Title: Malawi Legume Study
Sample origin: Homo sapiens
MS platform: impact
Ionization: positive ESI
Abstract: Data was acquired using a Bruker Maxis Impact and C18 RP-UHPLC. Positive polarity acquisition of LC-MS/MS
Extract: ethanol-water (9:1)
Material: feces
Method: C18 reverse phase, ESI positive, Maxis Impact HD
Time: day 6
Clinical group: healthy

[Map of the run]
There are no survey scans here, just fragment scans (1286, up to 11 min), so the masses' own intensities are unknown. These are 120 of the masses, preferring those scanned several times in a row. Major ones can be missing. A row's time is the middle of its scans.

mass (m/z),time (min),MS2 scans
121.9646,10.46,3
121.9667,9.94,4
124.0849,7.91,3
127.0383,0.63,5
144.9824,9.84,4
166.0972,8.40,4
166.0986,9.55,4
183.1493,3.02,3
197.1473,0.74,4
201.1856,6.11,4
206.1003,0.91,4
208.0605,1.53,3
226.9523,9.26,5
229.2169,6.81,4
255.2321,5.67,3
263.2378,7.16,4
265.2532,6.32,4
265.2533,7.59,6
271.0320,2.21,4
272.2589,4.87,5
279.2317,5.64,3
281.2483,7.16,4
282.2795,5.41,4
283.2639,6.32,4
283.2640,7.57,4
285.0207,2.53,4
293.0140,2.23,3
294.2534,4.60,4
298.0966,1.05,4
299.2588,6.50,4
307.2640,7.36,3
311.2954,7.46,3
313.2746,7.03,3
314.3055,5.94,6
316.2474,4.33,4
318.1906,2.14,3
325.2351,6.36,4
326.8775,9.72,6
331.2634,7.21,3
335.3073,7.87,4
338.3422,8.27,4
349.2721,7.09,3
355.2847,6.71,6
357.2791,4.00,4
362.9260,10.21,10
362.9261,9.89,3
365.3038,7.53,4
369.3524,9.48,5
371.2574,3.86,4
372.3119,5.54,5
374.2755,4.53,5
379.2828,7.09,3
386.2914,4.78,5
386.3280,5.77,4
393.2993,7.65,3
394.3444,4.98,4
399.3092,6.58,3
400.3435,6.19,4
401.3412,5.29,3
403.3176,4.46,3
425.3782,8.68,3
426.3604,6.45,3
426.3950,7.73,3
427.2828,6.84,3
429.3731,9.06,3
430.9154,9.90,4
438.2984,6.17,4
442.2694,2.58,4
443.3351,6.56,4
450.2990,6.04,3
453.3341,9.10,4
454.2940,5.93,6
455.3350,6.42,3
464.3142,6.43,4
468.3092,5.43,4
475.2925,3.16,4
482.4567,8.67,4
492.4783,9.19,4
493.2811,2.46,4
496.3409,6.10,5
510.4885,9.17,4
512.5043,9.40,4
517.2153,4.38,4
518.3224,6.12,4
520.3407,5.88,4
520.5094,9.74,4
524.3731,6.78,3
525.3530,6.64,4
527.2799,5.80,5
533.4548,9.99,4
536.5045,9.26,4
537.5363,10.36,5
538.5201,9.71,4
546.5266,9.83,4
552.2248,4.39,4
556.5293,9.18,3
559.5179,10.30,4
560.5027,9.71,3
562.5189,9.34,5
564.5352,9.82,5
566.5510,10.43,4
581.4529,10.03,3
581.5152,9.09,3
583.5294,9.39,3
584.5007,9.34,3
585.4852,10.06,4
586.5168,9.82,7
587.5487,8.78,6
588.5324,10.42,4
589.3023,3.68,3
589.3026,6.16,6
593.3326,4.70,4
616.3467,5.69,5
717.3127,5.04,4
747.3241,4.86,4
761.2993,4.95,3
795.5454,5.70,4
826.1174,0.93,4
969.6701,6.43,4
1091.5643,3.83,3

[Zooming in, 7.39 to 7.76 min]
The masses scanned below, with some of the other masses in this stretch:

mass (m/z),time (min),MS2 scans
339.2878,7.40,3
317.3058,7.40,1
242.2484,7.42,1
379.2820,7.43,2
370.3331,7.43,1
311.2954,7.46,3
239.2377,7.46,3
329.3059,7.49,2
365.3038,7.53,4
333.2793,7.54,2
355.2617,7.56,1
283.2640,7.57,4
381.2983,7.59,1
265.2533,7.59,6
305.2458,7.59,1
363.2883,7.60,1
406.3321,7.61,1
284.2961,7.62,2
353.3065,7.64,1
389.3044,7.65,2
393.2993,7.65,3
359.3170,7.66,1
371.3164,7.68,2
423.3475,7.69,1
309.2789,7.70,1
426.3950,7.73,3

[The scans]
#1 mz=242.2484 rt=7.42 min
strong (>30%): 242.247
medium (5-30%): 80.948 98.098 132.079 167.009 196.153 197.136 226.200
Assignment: Tentative composition C15H32NO+. A better scan would help confirm this.

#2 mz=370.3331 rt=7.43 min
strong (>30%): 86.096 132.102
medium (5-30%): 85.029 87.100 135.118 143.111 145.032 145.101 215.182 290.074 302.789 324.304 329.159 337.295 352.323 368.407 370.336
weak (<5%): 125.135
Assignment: Composition C22H44NO3+; not identified further. A better scan would help confirm this. Confidence 0.96.
Peak assignments: m/z 370.336 C22H44NO3+ (precursor); m/z 352.323 C22H42NO2+ loss of H2O; m/z 145.101 C11H13+; m/z 135.118 C10H15+; m/z 132.102 C6H14NO2+; m/z 86.096 C5H12N+; m/z 85.029 C4H5O2+

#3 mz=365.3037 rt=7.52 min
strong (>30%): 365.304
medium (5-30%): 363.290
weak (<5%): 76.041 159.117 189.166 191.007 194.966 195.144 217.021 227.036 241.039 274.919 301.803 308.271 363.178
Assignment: Tentative composition C23H41O3+. A better scan would help confirm this.

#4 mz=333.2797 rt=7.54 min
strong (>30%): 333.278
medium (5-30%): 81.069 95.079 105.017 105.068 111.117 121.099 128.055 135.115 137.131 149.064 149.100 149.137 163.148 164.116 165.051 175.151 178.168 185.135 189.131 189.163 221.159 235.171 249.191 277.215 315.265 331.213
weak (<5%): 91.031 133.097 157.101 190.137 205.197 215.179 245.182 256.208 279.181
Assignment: Composition C22H37O2+; not identified further.

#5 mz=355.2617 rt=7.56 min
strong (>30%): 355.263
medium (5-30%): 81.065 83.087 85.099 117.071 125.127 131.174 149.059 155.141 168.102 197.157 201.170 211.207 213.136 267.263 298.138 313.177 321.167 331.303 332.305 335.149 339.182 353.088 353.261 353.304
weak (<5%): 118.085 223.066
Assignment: Composition C22H36NaO2+; not identified further. This ion alone may not settle the call.

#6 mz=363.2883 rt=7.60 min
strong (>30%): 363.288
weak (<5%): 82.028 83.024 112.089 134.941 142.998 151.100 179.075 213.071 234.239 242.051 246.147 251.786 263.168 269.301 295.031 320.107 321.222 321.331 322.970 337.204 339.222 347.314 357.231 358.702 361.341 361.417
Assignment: Tentative composition C21H40NaO3+. This ion alone may not settle the call.

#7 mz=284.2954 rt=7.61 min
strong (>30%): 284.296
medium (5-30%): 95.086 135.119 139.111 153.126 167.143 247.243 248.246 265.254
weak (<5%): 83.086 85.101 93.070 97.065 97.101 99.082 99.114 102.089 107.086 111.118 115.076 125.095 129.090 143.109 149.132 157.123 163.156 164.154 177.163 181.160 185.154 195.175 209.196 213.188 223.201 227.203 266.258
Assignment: Tentative composition C18H38NO+.

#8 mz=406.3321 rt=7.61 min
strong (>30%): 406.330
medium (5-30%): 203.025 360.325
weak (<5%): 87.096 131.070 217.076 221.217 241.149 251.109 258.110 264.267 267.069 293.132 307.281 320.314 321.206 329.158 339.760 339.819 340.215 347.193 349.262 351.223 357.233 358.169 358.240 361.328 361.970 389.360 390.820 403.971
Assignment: Composition C25H44NO3+; not identified further.

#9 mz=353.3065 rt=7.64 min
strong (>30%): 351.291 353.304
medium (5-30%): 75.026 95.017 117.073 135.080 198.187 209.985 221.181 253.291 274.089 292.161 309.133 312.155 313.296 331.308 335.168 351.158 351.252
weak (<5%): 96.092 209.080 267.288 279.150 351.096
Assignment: Tentative composition C22H41O3+. A better scan would help confirm this.

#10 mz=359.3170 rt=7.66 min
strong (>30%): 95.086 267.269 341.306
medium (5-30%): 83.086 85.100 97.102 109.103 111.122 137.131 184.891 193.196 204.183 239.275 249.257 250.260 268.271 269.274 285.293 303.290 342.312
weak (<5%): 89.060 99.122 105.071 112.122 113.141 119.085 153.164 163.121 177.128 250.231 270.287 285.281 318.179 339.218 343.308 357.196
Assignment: Likely the lipid MG 18:0 (C21H42O4, [M+H]+). Confidence 0.74.
Peak assignments: m/z 341.306 C21H41O3+ loss of H2O; m/z 303.290 C18H39O3+ loss of C3H4O; m/z 267.269 C18H35O+ loss of C3H8O3; m/z 249.257 C18H33+; m/z 193.196 C14H25+; m/z 177.128 C12H17O+; m/z 153.164 C11H21+; m/z 97.102 C7H13+; m/z 95.086 C7H11+; m/z 83.086 C6H11+

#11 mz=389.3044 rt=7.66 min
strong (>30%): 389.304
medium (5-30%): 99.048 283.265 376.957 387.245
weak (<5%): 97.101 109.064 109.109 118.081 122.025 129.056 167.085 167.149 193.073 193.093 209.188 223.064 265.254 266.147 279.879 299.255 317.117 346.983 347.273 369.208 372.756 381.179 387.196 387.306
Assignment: Tentative composition C23H42NaO3+. This ion alone may not settle the call.

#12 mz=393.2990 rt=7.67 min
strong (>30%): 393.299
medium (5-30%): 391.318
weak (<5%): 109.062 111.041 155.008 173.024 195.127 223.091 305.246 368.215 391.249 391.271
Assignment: Tentative composition C22H42NaO4+. This ion alone may not settle the call.

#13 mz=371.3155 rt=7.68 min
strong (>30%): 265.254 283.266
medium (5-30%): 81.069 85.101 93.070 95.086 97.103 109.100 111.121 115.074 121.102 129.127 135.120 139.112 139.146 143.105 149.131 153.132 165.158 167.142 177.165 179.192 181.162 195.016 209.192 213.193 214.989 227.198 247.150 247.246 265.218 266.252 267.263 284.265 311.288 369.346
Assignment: Tentative composition C22H43O4+. A better scan would help confirm this. Some main peaks are unassigned, so the spectrum may be mixed.

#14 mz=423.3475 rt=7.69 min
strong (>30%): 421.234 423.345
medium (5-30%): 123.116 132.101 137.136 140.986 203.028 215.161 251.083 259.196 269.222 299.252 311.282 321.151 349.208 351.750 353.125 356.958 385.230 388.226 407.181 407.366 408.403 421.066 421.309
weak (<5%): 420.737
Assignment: Tentative composition C24H48NaO4+. This ion alone may not settle the call.

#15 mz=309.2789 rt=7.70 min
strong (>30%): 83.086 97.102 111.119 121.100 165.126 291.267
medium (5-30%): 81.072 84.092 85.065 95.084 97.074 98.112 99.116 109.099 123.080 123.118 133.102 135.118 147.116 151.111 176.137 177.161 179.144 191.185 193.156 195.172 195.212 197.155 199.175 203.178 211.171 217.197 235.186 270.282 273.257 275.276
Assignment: Composition C20H37O2+; not identified further.

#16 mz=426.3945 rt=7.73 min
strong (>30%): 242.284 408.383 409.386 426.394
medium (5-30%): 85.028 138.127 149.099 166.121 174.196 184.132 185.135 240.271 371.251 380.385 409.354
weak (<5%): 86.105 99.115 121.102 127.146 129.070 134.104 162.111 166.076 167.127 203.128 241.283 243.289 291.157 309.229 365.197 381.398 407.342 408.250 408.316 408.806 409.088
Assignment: Composition C26H52NO3+; not identified further. A better scan would help confirm this. Confidence 0.97.
Peak assignments: m/z 426.394 C26H52NO3+ (precursor); m/z 408.383 C26H50NO2+ loss of H2O; m/z 242.284 C16H36N+; m/z 85.028 C4H5O2+

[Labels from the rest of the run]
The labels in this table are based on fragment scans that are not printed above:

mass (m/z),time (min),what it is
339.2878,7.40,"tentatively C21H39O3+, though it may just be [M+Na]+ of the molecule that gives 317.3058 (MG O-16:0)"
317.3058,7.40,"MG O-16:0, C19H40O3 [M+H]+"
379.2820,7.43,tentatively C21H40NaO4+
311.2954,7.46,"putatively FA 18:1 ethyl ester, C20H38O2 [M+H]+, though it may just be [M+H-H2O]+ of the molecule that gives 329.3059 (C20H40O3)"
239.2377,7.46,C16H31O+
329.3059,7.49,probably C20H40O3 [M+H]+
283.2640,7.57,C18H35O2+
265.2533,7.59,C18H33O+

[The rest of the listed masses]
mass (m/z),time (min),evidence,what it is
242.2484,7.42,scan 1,tentatively C15H32NO+
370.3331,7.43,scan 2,probably C22H44NO3+
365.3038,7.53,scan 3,tentatively C23H41O3+
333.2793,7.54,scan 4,probably C22H37O2+
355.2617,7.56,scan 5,probably C22H36NaO2+
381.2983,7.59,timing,probably [M+Na]+ of the molecule that gives 359.3170 (likely MG 18:0)
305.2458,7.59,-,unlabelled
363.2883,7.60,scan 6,tentatively C21H40NaO3+
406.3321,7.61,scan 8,probably C25H44NO3+
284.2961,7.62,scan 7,tentatively C18H38NO+
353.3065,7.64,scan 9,tentatively C22H41O3+
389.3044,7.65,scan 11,tentatively C23H42NaO3+
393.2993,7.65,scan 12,tentatively C22H42NaO4+
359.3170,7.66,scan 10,"likely MG 18:0, C21H42O4 [M+H]+"
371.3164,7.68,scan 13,tentatively C22H43O4+ (the spectrum may be mixed)
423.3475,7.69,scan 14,tentatively C24H48NaO4+
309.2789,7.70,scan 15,probably C20H37O2+
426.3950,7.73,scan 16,probably C26H52NO3+

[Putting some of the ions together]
- At 7.66 min, 2 masses probably come from one molecule, likely MG 18:0 (C21H42O4): 359.3170 [M+H]+ and 381.2983 [M+Na]+.